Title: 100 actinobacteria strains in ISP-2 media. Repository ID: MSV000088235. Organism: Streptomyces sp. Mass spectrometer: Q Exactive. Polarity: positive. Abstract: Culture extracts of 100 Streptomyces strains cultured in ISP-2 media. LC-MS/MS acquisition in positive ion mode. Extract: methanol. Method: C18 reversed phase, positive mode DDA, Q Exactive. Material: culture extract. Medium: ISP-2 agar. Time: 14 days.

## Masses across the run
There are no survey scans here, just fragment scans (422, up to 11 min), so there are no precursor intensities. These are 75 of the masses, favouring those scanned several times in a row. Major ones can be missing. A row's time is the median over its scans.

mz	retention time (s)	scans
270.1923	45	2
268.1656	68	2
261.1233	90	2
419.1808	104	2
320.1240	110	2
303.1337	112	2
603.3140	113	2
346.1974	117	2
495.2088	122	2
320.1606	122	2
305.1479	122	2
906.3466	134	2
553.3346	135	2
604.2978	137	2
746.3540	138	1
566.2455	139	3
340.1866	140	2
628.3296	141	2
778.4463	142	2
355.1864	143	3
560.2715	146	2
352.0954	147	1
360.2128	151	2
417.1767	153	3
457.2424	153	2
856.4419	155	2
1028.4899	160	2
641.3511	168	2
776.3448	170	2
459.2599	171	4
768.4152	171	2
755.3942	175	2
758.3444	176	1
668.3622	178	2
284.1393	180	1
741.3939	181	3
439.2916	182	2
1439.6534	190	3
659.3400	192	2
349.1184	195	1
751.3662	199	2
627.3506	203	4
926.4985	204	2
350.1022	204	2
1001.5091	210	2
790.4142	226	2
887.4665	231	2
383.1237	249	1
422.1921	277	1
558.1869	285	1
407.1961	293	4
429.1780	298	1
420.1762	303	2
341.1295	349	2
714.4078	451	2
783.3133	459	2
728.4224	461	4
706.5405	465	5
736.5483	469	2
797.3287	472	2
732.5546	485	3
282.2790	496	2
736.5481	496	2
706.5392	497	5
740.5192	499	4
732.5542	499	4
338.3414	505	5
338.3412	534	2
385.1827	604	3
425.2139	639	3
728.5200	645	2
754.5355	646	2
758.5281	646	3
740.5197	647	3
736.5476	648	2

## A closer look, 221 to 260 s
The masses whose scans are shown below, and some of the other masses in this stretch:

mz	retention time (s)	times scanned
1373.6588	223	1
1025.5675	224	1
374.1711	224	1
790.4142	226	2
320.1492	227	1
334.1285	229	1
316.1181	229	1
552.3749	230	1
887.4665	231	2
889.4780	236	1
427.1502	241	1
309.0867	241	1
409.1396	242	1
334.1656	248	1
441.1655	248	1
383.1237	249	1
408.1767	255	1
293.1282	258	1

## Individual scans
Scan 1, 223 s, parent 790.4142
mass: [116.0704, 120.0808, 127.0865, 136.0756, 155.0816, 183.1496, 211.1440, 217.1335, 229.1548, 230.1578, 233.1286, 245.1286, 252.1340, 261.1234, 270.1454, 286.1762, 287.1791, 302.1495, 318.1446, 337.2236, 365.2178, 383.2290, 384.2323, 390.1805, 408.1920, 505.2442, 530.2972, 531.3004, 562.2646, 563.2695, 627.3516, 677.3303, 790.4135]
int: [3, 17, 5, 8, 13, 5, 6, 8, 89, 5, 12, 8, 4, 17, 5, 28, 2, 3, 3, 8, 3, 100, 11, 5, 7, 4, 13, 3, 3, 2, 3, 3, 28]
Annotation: Likely CCC(C)C(NC(=O)C1CCCN1C(=O)CNC(=O)C1CCCN1C(=O)C(Cc1ccccc1)NC(=O)C1CCCN1C(=O)C(N)Cc1ccc(O)cc1)C(=O)O or a close isomer (C41H55N7O9, [M+H]+).
Peak assignments:
120.0808 = C8H10N+
127.0865 = C6H11N2O+
136.0756 = C8H10NO+
155.0816 = C7H11N2O2+
183.1496 = C10H19N2O+
211.1440 = C11H19N2O2+
217.1335 = C13H17N2O+
229.1548 = C11H21N2O3+
233.1286 = C13H17N2O2+
245.1286 = C14H17N2O2+
252.1340 = C12H18N3O3+
261.1234 = C14H17N2O3+
390.1805 = C23H24N3O3+
530.2972 = C27H40N5O6+
790.4135 = precursor

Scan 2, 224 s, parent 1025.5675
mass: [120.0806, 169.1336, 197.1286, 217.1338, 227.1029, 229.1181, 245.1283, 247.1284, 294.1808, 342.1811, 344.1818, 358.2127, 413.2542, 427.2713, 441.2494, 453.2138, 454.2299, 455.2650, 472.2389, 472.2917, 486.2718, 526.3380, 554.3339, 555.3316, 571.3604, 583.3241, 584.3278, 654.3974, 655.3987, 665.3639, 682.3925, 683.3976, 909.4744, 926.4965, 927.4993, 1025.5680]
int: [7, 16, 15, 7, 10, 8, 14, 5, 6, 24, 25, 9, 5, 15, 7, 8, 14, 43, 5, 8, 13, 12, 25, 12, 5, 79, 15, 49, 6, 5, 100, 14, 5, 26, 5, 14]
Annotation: Ion formula probably C50H77N10O13+.
Peak assignments:
120.0806 = C8H10N+
169.1336 = C9H17N2O+
197.1286 = C10H17N2O2+
217.1338 = C13H17N2O+
229.1181 = C10H17N2O4+
245.1283 = C14H17N2O2+
247.1284 = C10H19N2O5+
294.1808 = C15H24N3O3+
342.1811 = C19H24N3O3+
358.2127 = C20H28N3O3+
926.4965 = C45H68N9O12+ (C5H9NO lost)
1025.5680 = precursor

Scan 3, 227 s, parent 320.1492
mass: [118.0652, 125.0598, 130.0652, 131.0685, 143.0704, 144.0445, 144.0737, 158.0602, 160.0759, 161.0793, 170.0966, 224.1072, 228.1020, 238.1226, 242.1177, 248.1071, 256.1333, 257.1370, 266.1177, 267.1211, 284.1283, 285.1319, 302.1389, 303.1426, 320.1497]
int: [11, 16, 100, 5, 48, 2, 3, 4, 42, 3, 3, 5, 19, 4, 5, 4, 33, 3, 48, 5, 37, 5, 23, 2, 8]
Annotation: Likely formula C17H21NO5 ([M+H]+, ion C17H22NO5+).
Peak assignments:
118.0652 = C8H8N+
125.0598 = C7H9O2+ (C10H13NO3 lost)
130.0652 = C9H8N+ (C8H14O5 lost)
143.0704 = C7H11O3+ (C10H11NO2 lost)
158.0602 = C10H8NO+ (C7H14O4 lost)
160.0759 = C10H10NO+ (C7H12O4 lost)
224.1072 = C15H14NO+
228.1020 = C14H14NO2+ (C3H8O3 lost)
242.1177 = C15H16NO2+ (C2H6O3 lost)
256.1333 = C16H18NO2+ (CH2O2 + H2O lost)
266.1177 = C17H16NO2+ (3 H2O lost)
284.1283 = C17H18NO3+ (2 H2O lost)
302.1389 = C17H20NO4+ (H2O lost)
320.1497 = precursor

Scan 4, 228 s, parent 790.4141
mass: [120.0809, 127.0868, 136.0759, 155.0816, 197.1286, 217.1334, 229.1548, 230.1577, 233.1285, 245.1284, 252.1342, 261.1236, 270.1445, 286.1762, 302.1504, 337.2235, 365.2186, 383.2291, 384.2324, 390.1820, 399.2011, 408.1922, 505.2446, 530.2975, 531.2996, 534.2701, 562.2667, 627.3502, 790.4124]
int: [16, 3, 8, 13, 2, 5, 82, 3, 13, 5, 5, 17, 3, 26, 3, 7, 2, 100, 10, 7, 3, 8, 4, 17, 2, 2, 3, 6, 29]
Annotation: Likely CCC(C)C(NC(=O)C1CCCN1C(=O)CNC(=O)C1CCCN1C(=O)C(Cc1ccccc1)NC(=O)C1CCCN1C(=O)C(N)Cc1ccc(O)cc1)C(=O)O or a close isomer (C41H55N7O9, [M+H]+).
Peak assignments:
120.0809 = C8H10N+
136.0759 = C8H10NO+
155.0816 = C7H11N2O2+
217.1334 = C13H17N2O+
229.1548 = C11H21N2O3+
233.1285 = C13H17N2O2+
245.1284 = C14H17N2O2+
252.1342 = C12H18N3O3+
261.1236 = C14H17N2O3+
390.1820 = C23H24N3O3+
530.2975 = C27H40N5O6+
790.4124 = precursor

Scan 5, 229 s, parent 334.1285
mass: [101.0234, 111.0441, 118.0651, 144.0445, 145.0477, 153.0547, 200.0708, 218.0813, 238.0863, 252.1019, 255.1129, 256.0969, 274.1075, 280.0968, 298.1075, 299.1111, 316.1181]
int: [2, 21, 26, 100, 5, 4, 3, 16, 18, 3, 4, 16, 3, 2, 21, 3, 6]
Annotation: Likely formula C17H19NO6 ([M+H]+, ion C17H20NO6+).
Peak assignments:
111.0441 = C6H7O2+
118.0651 = C8H8N+
144.0445 = C9H6NO+ (C8H14O5 lost)
218.0813 = C12H12NO3+ (C5H8O3 lost)
238.0863 = C15H12NO2+
256.0969 = C15H14NO3+ (C2H6O3 lost)
298.1075 = C17H16NO4+ (2 H2O lost)
316.1181 = C17H18NO5+ (H2O lost)

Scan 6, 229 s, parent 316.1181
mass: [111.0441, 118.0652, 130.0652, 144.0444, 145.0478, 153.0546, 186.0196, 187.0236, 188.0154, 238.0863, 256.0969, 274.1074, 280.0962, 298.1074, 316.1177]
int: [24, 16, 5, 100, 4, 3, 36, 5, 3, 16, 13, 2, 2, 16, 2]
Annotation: Comes out with scan 5, and together they fit one molecule, C17H19NO6, as [M+H]+ there and [M+H-H2O]+ here. That would make the ion C17H18NO5+.
Peak assignments:
111.0441 = C6H7O2+
118.0652 = C8H8N+ (C9H10O5 lost)
130.0652 = C9H8N+ (C8H10O5 lost)
144.0444 = C9H6NO+ (C8H12O4 lost)
238.0863 = C15H12NO2+ (C2H6O3 lost)
256.0969 = C15H14NO3+ (C2H4O2 lost)
298.1074 = C17H16NO4+ (H2O lost)
316.1177 = precursor

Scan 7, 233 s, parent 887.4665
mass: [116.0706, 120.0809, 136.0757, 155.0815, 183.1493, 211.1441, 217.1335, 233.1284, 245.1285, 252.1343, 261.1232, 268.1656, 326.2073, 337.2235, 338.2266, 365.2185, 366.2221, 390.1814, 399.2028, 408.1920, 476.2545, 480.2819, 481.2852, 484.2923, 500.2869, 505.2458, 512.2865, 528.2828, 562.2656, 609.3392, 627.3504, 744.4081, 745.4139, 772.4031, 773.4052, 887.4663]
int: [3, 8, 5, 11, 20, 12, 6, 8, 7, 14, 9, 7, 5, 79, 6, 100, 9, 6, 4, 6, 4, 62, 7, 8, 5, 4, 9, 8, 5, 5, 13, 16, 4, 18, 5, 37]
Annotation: Likely formula C46H62N8O10 ([M+H]+, ion C46H63N8O10+). Likely class: Carboxylic acids and derivatives.
Peak assignments:
120.0809 = C8H10N+
136.0757 = C8H10NO+
155.0815 = C7H11N2O2+
183.1493 = C10H19N2O+
211.1441 = C11H19N2O2+
217.1335 = C13H17N2O+
233.1284 = C13H17N2O2+
245.1285 = C14H17N2O2+
252.1343 = C12H18N3O3+
261.1232 = C14H17N2O3+
268.1656 = C13H22N3O3+
887.4663 = precursor

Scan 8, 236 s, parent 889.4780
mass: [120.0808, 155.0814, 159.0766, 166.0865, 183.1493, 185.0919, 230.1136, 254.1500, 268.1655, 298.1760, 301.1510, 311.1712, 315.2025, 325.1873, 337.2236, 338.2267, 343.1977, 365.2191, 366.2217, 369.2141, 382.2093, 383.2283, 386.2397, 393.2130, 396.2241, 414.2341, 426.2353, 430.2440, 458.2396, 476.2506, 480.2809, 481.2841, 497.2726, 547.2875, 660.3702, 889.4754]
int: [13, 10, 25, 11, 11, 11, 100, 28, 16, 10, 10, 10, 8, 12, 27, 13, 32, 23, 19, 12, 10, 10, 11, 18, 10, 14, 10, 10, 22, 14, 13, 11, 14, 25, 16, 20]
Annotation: Likely formula C46H64N8O10 ([M+H]+, ion C46H65N8O10+). Likely class: Carboxylic acids and derivatives. A better scan would help confirm this.
Peak assignments:
120.0808 = C8H10N+
155.0814 = C7H11N2O2+
159.0766 = C6H11N2O3+
166.0865 = C9H12NO2+
183.1493 = C10H19N2O+
185.0919 = C8H13N2O3+
254.1500 = C12H20N3O3+
268.1655 = C13H22N3O3+
889.4754 = precursor
Chance of each structure for C46H64N8O10 [M+H]+:
CCC(C)C(NC(=O)C1CCCN1C(=O)CNC(=O)C1CCCN1C(=O)C(Cc1ccccc1)NC(=O)C1CCCN1C(=O)C(Cc1ccc(O)cc1)NC(=O)C(N)C(C)C)C(=O)O (31%)
other (69%)

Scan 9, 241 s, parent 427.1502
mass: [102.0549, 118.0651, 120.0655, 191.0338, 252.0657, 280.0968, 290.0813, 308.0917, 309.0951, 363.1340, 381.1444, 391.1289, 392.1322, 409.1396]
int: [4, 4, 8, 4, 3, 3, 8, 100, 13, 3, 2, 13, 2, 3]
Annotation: Ion formula probably C22H23N2O7+.
Peak assignments:
120.0655 = C4H10NO3+
290.0813 = C18H12NO3+ (C4H11NO4 lost)
308.0917 = C18H14NO4+ (C4H9NO3 lost)
391.1289 = C22H19N2O5+ (2 H2O lost)

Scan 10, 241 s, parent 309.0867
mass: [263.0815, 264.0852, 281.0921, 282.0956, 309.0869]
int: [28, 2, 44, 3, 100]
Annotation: Likely Flazin, O=C(O)c1cc2c([nH]c3ccccc32)c(-c2ccc(CO)o2)n1 (C17H12N2O4, [M+H]+).
Peak assignments:
263.0815 = C16H11N2O2+ (CH2O2 lost)
281.0921 = C16H13N2O3+ (CO lost)
309.0869 = precursor
Chance of each structure for C17H12N2O4 [M+H]+:
Flazin, O=C(O)c1cc2c([nH]c3ccccc32)c(-c2ccc(CO)o2)n1 (76%)
other (24%)

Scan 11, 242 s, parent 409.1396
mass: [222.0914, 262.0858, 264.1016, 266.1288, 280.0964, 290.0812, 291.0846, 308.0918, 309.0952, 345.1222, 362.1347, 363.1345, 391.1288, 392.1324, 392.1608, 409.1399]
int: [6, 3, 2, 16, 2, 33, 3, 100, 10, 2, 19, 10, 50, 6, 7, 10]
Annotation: The ion is C22H21N2O6+.
Peak assignments:
222.0914 = C15H12NO+ (C7H9NO5 lost)
266.1288 = C18H18O2+•
290.0812 = C18H12NO3+ (C4H9NO3 lost)
308.0918 = C18H14NO4+ (C4H7NO2 lost)
363.1345 = C21H19N2O4+ (CH2O2 lost)
391.1288 = C22H19N2O5+ (H2O lost)
409.1399 = precursor

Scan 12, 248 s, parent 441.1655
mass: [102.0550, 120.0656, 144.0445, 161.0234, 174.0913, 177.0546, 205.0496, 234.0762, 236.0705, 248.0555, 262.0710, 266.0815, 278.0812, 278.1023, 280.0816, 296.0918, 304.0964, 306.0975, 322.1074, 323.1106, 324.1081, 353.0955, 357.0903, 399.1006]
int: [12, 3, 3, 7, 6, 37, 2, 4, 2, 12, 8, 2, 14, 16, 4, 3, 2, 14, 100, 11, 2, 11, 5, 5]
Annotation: Ion formula probably C23H25N2O7+.
Peak assignments:
102.0550 = C4H8NO2+
161.0234 = C9H5O3+
174.0913 = C11H12NO+
177.0546 = C10H9O3+
234.0762 = C12H12NO4+
248.0555 = C12H10NO5+ (C11H15NO2 lost)
262.0710 = C13H12NO5+ (C10H13NO2 lost)
278.0812 = C17H12NO3+ (C6H13NO4 lost)
278.1023 = C14H16NO5+ (C9H9NO2 lost)
280.0816 = C13H14NO6+ (C10H11NO lost)
306.0975 = C15H16NO6+ (C8H9NO lost)
322.1074 = C19H16NO4+ (C4H9NO3 lost)

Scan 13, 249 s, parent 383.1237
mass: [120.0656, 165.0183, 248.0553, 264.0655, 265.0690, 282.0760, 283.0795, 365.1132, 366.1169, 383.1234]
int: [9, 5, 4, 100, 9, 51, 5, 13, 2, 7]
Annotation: Likely formula C20H18N2O6 ([M+H]+, ion C20H19N2O6+).
Peak assignments:
120.0656 = C4H10NO3+
165.0183 = C8H5O4+
248.0553 = C12H10NO5+ (C8H9NO lost)
264.0655 = C16H10NO3+ (C4H9NO3 lost)
282.0760 = C16H12NO4+ (C4H7NO2 lost)
365.1132 = C20H17N2O5+ (H2O lost)
383.1234 = precursor

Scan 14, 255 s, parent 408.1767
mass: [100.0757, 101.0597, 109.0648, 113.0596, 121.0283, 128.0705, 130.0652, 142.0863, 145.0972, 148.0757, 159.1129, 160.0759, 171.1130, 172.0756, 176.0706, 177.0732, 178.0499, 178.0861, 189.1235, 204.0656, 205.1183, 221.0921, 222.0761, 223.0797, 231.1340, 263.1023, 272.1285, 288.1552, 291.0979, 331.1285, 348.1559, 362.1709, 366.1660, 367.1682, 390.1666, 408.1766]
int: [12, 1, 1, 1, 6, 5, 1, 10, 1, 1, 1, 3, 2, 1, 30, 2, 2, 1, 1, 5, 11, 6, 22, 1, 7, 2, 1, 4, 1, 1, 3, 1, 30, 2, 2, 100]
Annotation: Likely formula C19H25N3O7 ([M+H]+, ion C19H26N3O7+). Likely class: Carboxylic acids and derivatives.
Peak assignments:
100.0757 = C5H10NO+
113.0596 = C6H9O2+
121.0283 = C7H5O2+
128.0705 = C6H10NO2+
130.0652 = C9H8N+
142.0863 = C7H12NO2+
145.0972 = C6H13N2O2+
148.0757 = C9H10NO+
160.0759 = C10H10NO+
171.1130 = C8H15N2O2+
172.0756 = C11H10NO+
176.0706 = C10H10NO2+
178.0499 = C9H8NO3+
204.0656 = C11H10NO3+
205.1183 = C8H17N2O4+
221.0921 = C11H13N2O3+ (C8H13NO4 lost)
222.0761 = C11H12NO4+ (C8H14N2O3 lost)
231.1340 = C10H19N2O4+ (C9H7NO3 lost)
263.1023 = C13H15N2O4+ (C6H11NO3 lost)
288.1552 = C12H22N3O5+ (C7H4O2 lost)
348.1559 = C17H22N3O5+ (C2H4O2 lost)
362.1709 = C18H24N3O5+ (CH2O2 lost)
366.1660 = C17H24N3O6+ (C2H2O lost)
390.1666 = C19H24N3O6+ (H2O lost)
408.1766 = precursor
Chance of each structure for C19H25N3O7 [M+H]+:
CC(=O)N(O)CCCCC(NC(=O)C1N=C(c2ccccc2O)OC1C)C(=O)O (in silico) (21%)
other (79%)

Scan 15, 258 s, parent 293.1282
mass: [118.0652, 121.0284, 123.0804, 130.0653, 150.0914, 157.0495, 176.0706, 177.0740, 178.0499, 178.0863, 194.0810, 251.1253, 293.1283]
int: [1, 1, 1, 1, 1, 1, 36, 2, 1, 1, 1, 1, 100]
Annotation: Likely formula C18H16N2O2 ([M+H]+, ion C18H17N2O2+).
Peak assignments:
176.0706 = C10H10NO2+ (C8H7N lost)
293.1283 = precursor

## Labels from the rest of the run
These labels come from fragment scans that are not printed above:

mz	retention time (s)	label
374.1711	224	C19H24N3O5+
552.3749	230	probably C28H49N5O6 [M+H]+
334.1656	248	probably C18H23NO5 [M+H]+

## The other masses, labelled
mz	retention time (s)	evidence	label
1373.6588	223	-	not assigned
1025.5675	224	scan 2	tentatively C50H77N10O13+
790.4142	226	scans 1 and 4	likely CCC(C)C(NC(=O)C1CCCN1C(=O)CNC(=O)C1CCCN1C(=O)C(Cc1ccccc1)NC(=O)C1CCCN1C(=O)C(N)Cc1ccc(O)cc1)C(=O)O or an isomer, C41H55N7O9 [M+H]+
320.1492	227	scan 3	probably C17H21NO5 [M+H]+
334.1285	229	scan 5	probably C17H19NO6 [M+H]+
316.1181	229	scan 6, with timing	probably [M+H-H2O]+ of the molecule that gives 334.1285 (C17H19NO6)
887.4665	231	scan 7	probably C46H62N8O10 [M+H]+
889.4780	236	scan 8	probably C46H64N8O10 [M+H]+
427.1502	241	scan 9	tentatively C22H23N2O7+
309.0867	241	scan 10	likely Flazin, C17H12N2O4 [M+H]+
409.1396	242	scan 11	C22H21N2O6+
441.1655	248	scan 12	tentatively C23H25N2O7+
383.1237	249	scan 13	probably C20H18N2O6 [M+H]+
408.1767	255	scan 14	probably C19H25N3O7 [M+H]+
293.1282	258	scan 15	probably C18H16N2O2 [M+H]+

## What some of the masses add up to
- At 229 s, 2 masses probably come from one molecule, C17H19NO6: 334.1285 [M+H]+ and 316.1181 [M+H-H2O]+.